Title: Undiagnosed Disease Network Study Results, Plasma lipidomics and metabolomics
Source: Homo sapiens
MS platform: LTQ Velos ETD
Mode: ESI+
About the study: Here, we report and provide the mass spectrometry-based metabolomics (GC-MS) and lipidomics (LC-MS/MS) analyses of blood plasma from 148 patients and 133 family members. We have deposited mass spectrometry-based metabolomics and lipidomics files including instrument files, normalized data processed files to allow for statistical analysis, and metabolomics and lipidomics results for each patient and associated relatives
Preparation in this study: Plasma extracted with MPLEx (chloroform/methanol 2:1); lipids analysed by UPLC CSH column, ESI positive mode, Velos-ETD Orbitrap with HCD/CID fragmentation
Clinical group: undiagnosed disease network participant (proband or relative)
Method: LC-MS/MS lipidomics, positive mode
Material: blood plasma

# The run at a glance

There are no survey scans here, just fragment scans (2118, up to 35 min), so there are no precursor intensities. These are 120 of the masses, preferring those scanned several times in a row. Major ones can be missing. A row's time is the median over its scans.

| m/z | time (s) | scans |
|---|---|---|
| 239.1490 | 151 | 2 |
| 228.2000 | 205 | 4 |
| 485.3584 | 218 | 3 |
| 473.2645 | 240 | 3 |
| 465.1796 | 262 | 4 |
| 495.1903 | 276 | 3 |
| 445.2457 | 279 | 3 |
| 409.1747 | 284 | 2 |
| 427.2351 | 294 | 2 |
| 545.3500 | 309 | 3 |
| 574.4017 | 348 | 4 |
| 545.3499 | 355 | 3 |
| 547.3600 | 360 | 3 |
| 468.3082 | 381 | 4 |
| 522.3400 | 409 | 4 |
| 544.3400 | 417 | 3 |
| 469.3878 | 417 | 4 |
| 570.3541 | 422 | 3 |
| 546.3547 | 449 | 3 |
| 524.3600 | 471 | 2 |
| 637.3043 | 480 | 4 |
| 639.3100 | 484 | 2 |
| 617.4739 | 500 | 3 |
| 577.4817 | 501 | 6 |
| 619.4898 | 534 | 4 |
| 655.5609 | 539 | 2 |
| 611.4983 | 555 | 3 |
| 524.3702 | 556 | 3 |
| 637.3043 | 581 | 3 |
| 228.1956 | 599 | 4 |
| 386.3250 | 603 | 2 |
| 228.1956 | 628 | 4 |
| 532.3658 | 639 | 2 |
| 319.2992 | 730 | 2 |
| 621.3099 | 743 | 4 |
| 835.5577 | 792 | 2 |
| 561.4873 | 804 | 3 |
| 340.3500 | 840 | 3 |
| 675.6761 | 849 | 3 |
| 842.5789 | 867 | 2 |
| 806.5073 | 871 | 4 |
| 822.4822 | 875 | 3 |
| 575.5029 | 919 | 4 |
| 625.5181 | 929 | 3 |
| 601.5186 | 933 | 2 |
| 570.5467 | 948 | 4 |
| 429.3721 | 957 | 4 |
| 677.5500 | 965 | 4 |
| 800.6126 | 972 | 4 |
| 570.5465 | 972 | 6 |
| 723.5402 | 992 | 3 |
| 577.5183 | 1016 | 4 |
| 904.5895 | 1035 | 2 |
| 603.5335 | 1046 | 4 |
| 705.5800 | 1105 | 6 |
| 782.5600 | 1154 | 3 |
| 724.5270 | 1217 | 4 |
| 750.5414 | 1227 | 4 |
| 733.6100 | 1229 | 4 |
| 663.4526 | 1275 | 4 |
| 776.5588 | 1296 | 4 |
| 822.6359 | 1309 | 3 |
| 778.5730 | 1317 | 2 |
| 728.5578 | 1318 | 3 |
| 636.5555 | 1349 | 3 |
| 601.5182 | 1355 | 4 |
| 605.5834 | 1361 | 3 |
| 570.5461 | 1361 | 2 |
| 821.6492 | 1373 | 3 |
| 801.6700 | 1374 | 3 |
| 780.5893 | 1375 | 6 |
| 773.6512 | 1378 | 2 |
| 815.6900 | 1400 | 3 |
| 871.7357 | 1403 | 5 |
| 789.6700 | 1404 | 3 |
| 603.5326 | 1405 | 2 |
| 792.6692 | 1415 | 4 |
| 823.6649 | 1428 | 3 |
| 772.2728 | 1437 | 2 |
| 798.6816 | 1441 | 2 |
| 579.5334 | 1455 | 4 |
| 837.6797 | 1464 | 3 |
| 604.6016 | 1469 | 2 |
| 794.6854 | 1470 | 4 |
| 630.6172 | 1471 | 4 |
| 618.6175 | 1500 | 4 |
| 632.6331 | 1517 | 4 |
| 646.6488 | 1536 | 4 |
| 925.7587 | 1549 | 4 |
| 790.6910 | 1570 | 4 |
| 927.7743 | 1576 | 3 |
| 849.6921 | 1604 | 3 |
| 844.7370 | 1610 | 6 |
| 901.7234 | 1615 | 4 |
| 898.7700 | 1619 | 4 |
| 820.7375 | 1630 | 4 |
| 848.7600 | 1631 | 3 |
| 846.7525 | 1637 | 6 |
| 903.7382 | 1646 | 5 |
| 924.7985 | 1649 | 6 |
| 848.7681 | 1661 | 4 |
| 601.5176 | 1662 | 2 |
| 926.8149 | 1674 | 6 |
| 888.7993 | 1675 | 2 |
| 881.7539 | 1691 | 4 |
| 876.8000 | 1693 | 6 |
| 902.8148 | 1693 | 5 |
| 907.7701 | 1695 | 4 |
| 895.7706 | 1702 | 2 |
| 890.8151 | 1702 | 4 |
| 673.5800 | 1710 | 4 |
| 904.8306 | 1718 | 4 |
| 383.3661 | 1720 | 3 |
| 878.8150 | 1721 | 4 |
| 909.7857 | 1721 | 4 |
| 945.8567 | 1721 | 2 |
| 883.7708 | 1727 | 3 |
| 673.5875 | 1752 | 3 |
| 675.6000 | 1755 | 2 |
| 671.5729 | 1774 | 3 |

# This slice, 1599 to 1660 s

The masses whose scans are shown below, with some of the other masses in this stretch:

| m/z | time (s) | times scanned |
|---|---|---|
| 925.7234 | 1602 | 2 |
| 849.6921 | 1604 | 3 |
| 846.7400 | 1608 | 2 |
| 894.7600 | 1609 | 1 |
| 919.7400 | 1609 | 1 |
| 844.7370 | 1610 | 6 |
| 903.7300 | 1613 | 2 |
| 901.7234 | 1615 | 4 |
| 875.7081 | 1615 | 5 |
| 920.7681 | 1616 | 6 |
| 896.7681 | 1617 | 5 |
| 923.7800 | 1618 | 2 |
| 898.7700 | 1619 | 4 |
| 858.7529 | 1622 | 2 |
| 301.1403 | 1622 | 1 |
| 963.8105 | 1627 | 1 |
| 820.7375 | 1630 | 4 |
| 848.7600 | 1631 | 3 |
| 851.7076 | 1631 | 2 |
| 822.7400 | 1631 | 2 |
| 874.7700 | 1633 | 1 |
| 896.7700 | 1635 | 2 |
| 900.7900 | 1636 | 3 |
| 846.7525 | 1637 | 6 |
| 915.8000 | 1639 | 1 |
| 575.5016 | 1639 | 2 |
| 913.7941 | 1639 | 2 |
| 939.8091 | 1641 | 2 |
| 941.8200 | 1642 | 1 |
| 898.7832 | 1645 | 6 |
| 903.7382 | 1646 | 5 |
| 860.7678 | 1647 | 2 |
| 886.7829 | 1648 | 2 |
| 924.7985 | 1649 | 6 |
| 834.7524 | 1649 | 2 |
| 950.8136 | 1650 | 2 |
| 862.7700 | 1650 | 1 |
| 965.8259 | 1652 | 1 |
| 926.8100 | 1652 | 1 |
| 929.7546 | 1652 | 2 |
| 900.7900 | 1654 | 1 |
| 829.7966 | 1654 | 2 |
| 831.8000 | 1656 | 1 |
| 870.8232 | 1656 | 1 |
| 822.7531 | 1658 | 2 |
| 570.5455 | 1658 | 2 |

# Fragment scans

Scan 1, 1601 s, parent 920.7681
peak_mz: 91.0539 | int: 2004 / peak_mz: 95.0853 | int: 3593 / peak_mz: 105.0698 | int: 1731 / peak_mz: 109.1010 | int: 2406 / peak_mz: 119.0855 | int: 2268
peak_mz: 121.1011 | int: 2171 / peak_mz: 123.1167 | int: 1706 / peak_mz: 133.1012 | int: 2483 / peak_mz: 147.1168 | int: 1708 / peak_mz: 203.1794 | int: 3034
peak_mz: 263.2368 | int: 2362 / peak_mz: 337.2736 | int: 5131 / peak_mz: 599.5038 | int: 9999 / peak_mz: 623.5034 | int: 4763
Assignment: Level 3: TG 56:8 | C59H98O6 | [M+NH4]+.
Assigned peaks:
  91.0539: C7H7+
  95.0853: C7H11+
  105.0698: C8H9+
  109.1010: C8H13+
  119.0855: C9H11+
  121.1011: C9H13+
  123.1167: C9H15+
  133.1012: C10H13+
  147.1168: C11H15+
  203.1794: C15H23+
  263.2368: C18H31O+
  337.2736: C21H37O3+
  599.5038: C39H67O4+
  623.5034: C41H67O4+

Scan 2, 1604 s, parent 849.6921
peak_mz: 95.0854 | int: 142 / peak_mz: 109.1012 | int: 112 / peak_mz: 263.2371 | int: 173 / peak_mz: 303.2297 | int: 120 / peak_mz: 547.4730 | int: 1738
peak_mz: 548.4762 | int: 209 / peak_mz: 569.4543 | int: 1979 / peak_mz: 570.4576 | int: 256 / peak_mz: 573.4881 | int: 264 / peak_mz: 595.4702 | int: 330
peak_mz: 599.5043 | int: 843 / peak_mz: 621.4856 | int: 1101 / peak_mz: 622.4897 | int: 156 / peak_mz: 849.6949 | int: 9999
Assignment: Tentative composition C53H94NaO6+.
Assigned peaks:
  95.0854: C7H11+
  109.1012: C8H13+
  263.2371: C18H31O+
  303.2297: C18H32NaO2+
  547.4730: C35H63O4+
  573.4881: C37H65O4+
  599.5043: C39H67O4+
  621.4856: C39H66NaO4+
  849.6949: C53H94NaO6+ (precursor)

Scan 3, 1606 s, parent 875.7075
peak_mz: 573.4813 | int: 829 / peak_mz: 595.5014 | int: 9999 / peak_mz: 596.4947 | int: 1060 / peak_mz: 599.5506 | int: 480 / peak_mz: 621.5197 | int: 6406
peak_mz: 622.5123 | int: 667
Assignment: The ion is C55H96NaO6+. A better scan would help confirm this.

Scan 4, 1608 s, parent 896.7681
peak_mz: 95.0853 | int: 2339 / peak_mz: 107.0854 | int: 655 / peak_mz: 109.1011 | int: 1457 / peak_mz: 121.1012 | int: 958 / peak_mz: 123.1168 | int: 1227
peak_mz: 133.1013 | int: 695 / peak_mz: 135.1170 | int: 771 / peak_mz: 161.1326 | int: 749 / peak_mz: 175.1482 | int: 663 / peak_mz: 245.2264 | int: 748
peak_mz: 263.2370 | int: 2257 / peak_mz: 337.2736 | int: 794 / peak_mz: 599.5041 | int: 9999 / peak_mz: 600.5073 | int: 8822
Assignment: triacylglycerol; TG 54:6; C57H98O6; [M+NH4]+.
Assigned peaks:
  95.0853: C7H11+
  107.0854: C8H11+
  109.1011: C8H13+
  121.1012: C9H13+
  123.1168: C9H15+
  133.1013: C10H13+
  135.1170: C10H15+
  161.1326: C12H17+
  175.1482: C13H19+
  245.2264: C18H29+
  263.2370: C18H31O+
  337.2736: C21H37O3+
  599.5041: C39H67O4+

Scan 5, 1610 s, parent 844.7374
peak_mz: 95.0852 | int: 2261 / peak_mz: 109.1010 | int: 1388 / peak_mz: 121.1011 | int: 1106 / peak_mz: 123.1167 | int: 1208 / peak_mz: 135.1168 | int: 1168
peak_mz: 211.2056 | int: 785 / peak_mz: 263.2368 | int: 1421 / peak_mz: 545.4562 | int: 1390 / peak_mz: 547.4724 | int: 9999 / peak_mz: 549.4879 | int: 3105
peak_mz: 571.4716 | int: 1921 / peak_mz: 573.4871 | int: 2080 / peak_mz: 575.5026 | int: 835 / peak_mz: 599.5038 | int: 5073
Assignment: Lipid: TG 50:4 (C53H94O6, [M+NH4]+).
Assigned peaks:
  95.0852: C7H11+
  109.1010: C8H13+
  121.1011: C9H13+
  123.1167: C9H15+
  135.1168: C10H15+
  211.2056: C14H27O+
  263.2368: C18H31O+
  545.4562: C35H61O4+
  547.4724: C35H63O4+
  549.4879: C35H65O4+
  571.4716: C37H63O4+
  573.4871: C37H65O4+
  575.5026: C37H67O4+
  599.5038: C39H67O4+

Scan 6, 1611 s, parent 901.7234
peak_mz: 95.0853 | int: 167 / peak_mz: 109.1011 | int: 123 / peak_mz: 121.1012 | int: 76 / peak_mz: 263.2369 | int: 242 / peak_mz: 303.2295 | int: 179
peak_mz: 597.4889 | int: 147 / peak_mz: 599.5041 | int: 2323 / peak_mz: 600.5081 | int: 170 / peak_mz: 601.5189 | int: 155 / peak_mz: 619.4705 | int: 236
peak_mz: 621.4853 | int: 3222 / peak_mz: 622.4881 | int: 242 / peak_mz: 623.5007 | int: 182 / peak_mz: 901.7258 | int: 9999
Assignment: Appears at about the same time as scan 4, and together they fit one molecule, C57H98O6, as [M+NH4]+ there and [M+Na]+ here. So this ion is probably C57H98NaO6+.
Assigned peaks:
  95.0853: C7H11+
  263.2369: C18H31O+
  303.2295: C18H32NaO2+
  597.4889: C39H65O4+
  599.5041: C39H67O4+
  601.5189: C39H69O4+
  901.7258: C57H98NaO6+ (precursor)

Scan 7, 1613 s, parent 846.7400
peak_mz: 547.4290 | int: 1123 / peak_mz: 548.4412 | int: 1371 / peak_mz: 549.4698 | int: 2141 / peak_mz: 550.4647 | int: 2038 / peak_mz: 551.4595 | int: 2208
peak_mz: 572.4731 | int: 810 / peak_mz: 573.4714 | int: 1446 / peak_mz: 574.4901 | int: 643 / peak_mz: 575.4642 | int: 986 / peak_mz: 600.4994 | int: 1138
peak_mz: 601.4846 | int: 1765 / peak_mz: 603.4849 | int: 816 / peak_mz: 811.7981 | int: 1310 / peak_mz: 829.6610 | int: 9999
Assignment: Tentative composition C53H98NO6+. What was isolated is the M+2 isotope of that ion.

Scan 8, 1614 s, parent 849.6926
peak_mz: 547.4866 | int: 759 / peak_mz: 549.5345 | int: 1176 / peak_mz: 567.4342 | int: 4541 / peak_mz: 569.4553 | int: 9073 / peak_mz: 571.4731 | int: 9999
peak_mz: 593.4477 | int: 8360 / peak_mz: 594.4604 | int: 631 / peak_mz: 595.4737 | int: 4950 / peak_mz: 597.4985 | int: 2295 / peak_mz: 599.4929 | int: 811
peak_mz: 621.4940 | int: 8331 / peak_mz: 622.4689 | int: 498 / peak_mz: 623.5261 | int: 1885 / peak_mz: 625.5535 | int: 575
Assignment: Tentative composition C53H94NaO6+.
Assigned peaks:
  571.4731: C37H63O4+
  595.4737: C39H63O4+
  623.5261: C38H71O6+

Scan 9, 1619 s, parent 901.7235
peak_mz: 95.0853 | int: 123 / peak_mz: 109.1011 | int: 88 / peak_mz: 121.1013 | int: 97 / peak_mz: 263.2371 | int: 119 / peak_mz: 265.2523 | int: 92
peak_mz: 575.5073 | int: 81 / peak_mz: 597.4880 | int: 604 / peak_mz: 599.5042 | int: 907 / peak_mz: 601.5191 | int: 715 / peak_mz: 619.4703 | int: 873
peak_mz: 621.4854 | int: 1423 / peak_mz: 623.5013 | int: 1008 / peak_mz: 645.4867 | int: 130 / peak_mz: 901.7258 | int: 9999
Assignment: Comes out with scan 4, and together they fit one molecule, C57H98O6, as [M+NH4]+ there and [M+Na]+ here. So this ion is probably C57H98NaO6+.
Assigned peaks:
  95.0853: C7H11+
  109.1011: C8H13+
  121.1013: C9H13+
  263.2371: C18H31O+
  265.2523: C18H33O+
  597.4880: C39H65O4+
  599.5042: C39H67O4+
  601.5191: C39H69O4+
  645.4867: C41H66NaO4+
  901.7258: C57H98NaO6+ (precursor)

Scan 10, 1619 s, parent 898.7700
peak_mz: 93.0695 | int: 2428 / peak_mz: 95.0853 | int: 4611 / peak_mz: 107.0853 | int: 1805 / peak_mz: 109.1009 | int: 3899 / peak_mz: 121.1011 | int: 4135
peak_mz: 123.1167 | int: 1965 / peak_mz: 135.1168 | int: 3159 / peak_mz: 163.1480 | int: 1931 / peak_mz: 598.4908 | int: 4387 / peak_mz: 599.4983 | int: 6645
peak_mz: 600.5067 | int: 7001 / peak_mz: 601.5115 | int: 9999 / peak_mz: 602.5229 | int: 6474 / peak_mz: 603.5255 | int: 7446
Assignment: By mass alone: 163.1480 C12H19+, 135.1168 C10H15+, 123.1167 C9H15+, 121.1011 C9H13+, 109.1009 C8H13+, 107.0853 C8H11+, 95.0853 C7H11+, 93.0695 C7H9+. No confident formula. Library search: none.

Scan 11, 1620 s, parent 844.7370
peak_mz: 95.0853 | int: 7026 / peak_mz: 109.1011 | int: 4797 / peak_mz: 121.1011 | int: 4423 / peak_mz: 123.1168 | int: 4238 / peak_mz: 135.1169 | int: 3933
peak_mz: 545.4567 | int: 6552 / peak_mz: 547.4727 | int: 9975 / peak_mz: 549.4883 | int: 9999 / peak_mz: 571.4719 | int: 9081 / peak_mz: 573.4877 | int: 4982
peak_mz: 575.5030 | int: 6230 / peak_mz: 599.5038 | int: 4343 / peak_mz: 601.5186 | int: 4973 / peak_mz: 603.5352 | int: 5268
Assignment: Level 3: TG 50:4 | C53H94O6 | [M+NH4]+. Sum composition; the individual chains are not resolved.
Assigned peaks:
  95.0853: C7H11+
  109.1011: C8H13+
  121.1011: C9H13+
  123.1168: C9H15+
  135.1169: C10H15+
  545.4567: C35H61O4+
  547.4727: C35H63O4+
  549.4883: C35H65O4+
  571.4719: C37H63O4+
  573.4877: C37H65O4+
  575.5030: C37H67O4+
  599.5038: C39H67O4+
  601.5186: C39H69O4+
  603.5352: C39H71O4+

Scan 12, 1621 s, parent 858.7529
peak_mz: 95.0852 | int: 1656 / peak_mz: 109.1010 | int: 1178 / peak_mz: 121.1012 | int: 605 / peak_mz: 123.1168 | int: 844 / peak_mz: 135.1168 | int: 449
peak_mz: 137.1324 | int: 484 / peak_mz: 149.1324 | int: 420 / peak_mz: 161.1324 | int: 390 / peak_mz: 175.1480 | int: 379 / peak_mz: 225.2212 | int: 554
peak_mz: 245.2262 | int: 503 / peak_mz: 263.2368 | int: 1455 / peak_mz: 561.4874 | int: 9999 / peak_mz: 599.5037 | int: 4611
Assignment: Lipid: TG 51:4 (C54H96O6, [M+NH4]+).
Assigned peaks:
  95.0852: C7H11+
  109.1010: C8H13+
  121.1012: C9H13+
  123.1168: C9H15+
  135.1168: C10H15+
  137.1324: C10H17+
  149.1324: C11H17+
  225.2212: C15H29O+
  245.2262: C18H29+
  263.2368: C18H31O+
  561.4874: C36H65O4+
  599.5037: C39H67O4+

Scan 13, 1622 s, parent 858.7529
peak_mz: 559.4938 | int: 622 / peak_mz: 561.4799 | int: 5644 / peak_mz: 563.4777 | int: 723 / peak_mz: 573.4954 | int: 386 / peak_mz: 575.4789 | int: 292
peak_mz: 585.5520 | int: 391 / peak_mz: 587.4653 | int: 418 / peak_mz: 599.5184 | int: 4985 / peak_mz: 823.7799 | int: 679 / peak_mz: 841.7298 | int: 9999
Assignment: Tentative composition C54H100NO6+. A better scan would help confirm this.

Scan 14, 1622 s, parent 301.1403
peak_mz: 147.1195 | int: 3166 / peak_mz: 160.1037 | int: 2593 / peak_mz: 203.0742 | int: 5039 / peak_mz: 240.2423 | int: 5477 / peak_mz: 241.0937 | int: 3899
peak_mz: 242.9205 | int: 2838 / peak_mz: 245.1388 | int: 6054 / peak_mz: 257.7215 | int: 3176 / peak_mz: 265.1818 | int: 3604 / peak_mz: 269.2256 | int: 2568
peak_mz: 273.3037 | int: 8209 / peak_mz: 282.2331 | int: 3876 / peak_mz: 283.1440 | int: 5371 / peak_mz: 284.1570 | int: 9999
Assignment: The ion is C16H22NaO4+. Another ion of the same compound would help confirm this.

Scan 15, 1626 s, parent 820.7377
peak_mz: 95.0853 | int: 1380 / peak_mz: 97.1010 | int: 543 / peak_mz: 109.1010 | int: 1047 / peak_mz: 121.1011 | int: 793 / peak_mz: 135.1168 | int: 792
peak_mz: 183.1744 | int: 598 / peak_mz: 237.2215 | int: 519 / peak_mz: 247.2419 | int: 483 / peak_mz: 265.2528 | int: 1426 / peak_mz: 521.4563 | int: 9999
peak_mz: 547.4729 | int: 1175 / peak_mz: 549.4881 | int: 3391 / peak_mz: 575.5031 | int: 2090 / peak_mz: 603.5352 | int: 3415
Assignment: triacylglycerol; TG 48:2; C51H94O6; [M+NH4]+. Only the total of carbons and double bonds is known.
Assigned peaks:
  95.0853: C7H11+
  97.1010: C7H13+
  109.1010: C8H13+
  121.1011: C9H13+
  135.1168: C10H15+
  183.1744: C12H23O+
  237.2215: C16H29O+
  247.2419: C18H31+
  265.2528: C18H33O+
  521.4563: C33H61O4+
  547.4729: C35H63O4+
  549.4881: C35H65O4+
  575.5031: C37H67O4+
  603.5352: C39H71O4+

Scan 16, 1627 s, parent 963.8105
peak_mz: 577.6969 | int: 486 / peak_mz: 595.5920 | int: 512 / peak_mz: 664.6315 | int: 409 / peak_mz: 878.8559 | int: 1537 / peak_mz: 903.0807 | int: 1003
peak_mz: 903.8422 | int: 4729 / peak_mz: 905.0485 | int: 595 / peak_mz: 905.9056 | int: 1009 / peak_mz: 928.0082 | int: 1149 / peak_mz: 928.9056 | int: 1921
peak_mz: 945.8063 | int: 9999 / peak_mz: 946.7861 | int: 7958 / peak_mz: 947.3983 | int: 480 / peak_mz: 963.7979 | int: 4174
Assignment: Tentative composition C61H107N2O6+. Another ion of the same compound would help confirm this.

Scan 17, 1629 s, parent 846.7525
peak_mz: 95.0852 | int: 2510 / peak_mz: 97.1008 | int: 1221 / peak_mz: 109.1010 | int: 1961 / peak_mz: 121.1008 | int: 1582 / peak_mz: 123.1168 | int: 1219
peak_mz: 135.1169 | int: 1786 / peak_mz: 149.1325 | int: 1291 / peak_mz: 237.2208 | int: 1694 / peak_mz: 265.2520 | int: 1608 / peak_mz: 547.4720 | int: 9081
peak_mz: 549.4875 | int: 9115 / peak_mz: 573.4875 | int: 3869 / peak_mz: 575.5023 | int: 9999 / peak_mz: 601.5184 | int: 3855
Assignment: Level 3: TG 50:3 | C53H96O6 | [M+NH4]+.
Assigned peaks:
  95.0852: C7H11+
  97.1008: C7H13+
  109.1010: C8H13+
  121.1008: C9H13+
  123.1168: C9H15+
  135.1169: C10H15+
  149.1325: C11H17+
  237.2208: C16H29O+
  265.2520: C18H33O+
  547.4720: C35H63O4+
  549.4875: C35H65O4+
  573.4875: C37H65O4+
  575.5023: C37H67O4+
  601.5184: C39H69O4+

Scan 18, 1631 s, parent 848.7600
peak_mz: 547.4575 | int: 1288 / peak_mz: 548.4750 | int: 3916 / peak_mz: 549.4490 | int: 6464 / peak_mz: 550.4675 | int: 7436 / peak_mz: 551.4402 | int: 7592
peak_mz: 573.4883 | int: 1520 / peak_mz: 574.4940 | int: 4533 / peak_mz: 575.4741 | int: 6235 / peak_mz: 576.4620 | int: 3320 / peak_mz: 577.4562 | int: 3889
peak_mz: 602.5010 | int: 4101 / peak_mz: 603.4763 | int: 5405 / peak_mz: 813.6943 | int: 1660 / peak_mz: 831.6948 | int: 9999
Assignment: The ion is C53H100NO6+. What was isolated is the M+2 isotope of that ion.

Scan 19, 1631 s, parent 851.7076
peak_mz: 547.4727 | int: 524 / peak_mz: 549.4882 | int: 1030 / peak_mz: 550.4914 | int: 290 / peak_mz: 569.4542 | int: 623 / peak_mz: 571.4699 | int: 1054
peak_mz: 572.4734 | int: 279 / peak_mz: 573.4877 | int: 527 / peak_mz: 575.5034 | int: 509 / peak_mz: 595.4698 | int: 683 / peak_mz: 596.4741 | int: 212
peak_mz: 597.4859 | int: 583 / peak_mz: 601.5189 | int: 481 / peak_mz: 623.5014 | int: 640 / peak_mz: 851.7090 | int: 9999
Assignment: Tentative composition C53H96NaO6+.
Assigned peaks:
  547.4727: C35H63O4+
  549.4882: C35H65O4+
  573.4877: C37H65O4+
  575.5034: C37H67O4+
  595.4698: C37H64NaO4+
  601.5189: C39H69O4+
  623.5014: C39H68NaO4+
  851.7090: C53H96NaO6+ (precursor)

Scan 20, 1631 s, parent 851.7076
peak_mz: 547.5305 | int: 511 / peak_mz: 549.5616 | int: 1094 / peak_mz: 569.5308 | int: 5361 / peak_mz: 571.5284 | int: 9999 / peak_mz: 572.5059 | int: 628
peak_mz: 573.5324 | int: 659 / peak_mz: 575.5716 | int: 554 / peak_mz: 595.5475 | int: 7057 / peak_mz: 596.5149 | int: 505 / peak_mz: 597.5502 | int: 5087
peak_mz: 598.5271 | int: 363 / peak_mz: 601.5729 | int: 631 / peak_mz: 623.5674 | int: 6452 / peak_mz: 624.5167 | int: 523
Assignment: Tentative composition C53H96NaO6+. A better scan would help confirm this.

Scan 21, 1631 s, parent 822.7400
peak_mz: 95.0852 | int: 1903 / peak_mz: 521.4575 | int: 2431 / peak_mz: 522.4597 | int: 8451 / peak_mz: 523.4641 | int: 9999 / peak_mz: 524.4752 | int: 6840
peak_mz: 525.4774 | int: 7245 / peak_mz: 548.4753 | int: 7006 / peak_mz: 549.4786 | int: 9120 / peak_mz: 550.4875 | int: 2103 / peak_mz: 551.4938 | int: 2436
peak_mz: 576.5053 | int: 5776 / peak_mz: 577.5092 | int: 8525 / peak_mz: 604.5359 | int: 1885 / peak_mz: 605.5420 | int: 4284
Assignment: Tentative composition C51H98NO6+. What was isolated is the M+2 isotope of that ion.

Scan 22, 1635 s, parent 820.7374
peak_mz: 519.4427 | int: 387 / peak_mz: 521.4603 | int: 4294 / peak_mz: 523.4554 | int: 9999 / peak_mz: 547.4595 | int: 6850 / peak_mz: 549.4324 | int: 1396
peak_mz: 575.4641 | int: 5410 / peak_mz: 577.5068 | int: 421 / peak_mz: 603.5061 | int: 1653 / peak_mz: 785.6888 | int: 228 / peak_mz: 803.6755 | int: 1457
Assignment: The ion is C51H98NO6+.

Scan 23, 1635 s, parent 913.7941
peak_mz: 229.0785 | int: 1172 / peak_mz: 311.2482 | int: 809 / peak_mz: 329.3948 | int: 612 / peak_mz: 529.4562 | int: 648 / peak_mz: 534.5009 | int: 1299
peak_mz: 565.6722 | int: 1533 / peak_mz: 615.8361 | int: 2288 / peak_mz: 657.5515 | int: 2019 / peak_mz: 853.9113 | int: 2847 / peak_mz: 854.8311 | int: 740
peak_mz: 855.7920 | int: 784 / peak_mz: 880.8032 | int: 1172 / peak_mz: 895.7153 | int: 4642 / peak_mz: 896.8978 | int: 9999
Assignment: Tentative composition C57H105N2O6+. Another ion of the same compound would help confirm this.

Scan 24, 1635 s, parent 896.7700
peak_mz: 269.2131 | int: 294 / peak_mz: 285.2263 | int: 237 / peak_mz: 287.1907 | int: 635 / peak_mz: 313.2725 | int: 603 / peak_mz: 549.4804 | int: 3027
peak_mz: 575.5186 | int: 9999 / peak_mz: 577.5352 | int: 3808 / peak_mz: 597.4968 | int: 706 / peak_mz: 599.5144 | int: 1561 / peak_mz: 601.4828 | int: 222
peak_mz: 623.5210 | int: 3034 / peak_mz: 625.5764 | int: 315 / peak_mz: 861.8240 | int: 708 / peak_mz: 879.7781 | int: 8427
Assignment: Likely formula C57H98O6 ([M+NH4]+, ion C57H102NO6+).

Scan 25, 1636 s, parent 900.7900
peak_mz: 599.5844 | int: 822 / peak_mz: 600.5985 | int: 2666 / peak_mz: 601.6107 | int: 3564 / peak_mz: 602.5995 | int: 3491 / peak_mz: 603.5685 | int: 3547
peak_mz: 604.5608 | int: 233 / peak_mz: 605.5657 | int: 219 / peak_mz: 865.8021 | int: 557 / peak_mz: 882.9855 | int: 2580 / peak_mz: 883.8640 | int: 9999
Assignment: Tentative composition C57H104NO6+. What was isolated is the M+2 isotope of that ion.

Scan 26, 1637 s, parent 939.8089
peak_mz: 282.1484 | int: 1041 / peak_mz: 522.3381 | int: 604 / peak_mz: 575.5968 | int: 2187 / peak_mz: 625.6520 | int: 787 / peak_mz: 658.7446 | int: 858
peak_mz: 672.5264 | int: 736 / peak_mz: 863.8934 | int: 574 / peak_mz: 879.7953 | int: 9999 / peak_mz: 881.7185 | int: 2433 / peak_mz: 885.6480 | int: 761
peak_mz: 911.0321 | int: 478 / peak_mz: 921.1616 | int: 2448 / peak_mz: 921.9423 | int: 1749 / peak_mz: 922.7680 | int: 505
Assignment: Tentative composition C59H107N2O6+. Another ion of the same compound would help confirm this.

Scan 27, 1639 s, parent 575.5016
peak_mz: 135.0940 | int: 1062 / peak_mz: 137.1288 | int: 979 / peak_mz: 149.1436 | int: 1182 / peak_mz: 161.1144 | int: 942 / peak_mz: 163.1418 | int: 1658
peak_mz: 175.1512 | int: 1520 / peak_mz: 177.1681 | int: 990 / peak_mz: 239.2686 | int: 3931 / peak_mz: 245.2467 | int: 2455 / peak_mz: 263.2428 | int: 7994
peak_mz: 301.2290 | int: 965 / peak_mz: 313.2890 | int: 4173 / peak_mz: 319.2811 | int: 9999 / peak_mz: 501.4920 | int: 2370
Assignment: Tentative composition C37H67O4+.

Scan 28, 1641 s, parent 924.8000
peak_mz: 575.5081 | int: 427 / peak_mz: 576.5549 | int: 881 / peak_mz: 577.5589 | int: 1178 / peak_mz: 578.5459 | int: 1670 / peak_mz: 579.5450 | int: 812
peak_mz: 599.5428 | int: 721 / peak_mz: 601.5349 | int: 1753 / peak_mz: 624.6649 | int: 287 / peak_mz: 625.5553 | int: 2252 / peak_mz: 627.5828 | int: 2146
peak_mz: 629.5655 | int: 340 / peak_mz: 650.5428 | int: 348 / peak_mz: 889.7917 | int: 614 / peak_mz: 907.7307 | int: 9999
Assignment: Tentative composition C59H106NO6+. A better scan would help confirm this. Much of the strong signal is not assigned to this ion.

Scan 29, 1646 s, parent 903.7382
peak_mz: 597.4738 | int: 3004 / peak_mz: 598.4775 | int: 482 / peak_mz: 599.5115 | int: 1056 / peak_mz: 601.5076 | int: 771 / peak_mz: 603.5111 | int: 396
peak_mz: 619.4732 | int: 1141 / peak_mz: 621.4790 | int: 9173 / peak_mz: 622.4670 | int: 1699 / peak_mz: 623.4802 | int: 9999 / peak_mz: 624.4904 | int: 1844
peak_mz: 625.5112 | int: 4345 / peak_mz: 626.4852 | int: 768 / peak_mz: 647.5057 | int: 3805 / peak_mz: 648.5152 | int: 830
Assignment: The ion is C57H100NaO6+. A better scan would help confirm this.

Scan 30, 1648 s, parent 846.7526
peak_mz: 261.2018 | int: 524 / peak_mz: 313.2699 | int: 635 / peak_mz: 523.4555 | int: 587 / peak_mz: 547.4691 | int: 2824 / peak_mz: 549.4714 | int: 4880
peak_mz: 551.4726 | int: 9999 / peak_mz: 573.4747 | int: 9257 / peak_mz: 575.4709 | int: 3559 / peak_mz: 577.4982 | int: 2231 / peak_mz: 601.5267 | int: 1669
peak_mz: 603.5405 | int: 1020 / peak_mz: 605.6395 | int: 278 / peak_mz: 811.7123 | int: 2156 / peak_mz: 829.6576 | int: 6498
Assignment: The ion is C53H100NO6+.

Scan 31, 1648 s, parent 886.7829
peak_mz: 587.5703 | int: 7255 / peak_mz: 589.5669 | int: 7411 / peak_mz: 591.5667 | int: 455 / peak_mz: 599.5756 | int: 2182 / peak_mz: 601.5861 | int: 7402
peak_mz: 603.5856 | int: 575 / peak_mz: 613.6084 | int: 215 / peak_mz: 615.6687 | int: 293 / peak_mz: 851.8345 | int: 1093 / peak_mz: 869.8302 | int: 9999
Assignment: The ion is C56H104NO6+. A better scan would help confirm this.

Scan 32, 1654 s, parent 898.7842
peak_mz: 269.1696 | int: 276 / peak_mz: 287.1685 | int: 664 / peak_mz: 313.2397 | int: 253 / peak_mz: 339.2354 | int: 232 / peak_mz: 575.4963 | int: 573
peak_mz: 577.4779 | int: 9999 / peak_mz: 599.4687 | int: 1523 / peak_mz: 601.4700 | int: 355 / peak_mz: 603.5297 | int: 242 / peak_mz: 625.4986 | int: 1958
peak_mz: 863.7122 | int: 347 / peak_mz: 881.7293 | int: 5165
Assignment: Tentative composition C57H104NO6+.

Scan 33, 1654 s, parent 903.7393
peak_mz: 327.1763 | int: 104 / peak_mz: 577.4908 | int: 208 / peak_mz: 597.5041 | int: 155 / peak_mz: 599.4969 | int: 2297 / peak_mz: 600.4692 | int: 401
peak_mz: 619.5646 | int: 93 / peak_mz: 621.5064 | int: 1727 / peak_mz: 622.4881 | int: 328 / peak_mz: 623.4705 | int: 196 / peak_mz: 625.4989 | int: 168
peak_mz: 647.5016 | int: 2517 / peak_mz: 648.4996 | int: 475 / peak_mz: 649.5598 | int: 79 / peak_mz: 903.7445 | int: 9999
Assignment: Likely formula C57H100O6 ([M+Na]+, ion C57H100NaO6+). Confidence 0.90. Class: Glycerolipids. A better scan would help confirm this.
Assigned peaks:
  597.5041: C34H70NaO6+
  647.5016: C41H68NaO4+
  903.7445: C57H100NaO6+ (precursor)

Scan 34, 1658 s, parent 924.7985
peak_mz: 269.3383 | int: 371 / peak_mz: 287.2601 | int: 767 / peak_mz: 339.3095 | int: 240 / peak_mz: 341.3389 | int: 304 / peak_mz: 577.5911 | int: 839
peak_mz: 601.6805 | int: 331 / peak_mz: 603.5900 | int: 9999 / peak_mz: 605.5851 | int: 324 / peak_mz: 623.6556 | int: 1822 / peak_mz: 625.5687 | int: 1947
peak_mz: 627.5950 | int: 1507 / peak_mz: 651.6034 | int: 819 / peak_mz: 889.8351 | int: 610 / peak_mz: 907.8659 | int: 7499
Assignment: Tentative composition C59H106NO6+. A better scan would help confirm this.

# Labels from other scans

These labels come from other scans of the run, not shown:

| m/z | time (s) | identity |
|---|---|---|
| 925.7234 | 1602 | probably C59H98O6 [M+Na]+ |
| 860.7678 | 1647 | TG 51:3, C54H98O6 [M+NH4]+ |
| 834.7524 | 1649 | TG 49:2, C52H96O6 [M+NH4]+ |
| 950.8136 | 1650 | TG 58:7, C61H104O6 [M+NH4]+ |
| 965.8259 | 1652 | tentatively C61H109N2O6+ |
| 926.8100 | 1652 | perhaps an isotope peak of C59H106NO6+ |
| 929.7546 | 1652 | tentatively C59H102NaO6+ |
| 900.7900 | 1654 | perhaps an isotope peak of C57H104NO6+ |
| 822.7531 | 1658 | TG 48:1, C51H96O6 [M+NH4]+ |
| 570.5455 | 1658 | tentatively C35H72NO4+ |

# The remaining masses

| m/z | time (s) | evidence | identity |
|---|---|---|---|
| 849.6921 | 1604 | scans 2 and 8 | tentatively C53H94NaO6+ |
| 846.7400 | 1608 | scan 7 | perhaps an isotope peak of C53H98NO6+ |
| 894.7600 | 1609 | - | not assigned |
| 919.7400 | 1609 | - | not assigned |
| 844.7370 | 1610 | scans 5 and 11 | TG 50:4, C53H94O6 [M+NH4]+ |
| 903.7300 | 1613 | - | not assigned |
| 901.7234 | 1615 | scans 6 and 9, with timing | probably [M+Na]+ of the molecule that gives 896.7681 (TG 54:6) |
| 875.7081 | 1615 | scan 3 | probably C55H96NaO6+ |
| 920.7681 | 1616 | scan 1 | TG 56:8, C59H98O6 [M+NH4]+ |
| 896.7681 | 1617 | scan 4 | TG 54:6, C57H98O6 [M+NH4]+ |
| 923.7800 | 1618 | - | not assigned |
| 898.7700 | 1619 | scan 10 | not assigned |
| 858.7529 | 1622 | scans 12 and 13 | TG 51:4, C54H96O6 [M+NH4]+ |
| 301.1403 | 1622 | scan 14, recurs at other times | probably C16H22NaO4+ (perhaps background, or a peak's tail) |
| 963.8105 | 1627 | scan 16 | tentatively C61H107N2O6+ |
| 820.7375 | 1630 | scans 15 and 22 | TG 48:2, C51H94O6 [M+NH4]+ |
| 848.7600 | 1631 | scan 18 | perhaps an isotope peak of C53H100NO6+ |
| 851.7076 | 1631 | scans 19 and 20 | tentatively C53H96NaO6+ |
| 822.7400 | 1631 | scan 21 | perhaps an isotope peak of C51H98NO6+ |
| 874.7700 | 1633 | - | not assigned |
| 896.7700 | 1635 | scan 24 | probably C57H98O6 [M+NH4]+ |
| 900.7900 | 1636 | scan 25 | perhaps an isotope peak of C57H104NO6+ |
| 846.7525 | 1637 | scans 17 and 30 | TG 50:3, C53H96O6 [M+NH4]+ |
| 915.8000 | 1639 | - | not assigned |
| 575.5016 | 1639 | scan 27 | tentatively C37H67O4+ |
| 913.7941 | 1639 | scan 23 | tentatively C57H105N2O6+ |
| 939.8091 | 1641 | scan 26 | tentatively C59H107N2O6+ |
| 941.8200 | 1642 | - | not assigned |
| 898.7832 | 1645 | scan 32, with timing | probably [M+NH4]+ of the molecule that gives 903.7382 (C57H100O6) |
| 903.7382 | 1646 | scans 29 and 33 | probably C57H100O6 [M+Na]+ |
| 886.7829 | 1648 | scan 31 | probably C56H104NO6+ |
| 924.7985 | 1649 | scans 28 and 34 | tentatively C59H106NO6+ (the spectrum may be mixed) |
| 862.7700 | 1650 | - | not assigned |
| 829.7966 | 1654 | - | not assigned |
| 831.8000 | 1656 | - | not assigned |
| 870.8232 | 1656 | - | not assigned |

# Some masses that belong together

- At 1617 s, 2 masses probably come from one molecule, TG 54:6 (C57H98O6): 896.7681 [M+NH4]+ and 901.7234 [M+Na]+.
- At 1646 s, 2 masses probably come from one molecule, C57H100O6: 903.7382 [M+Na]+ and 898.7832 [M+NH4]+.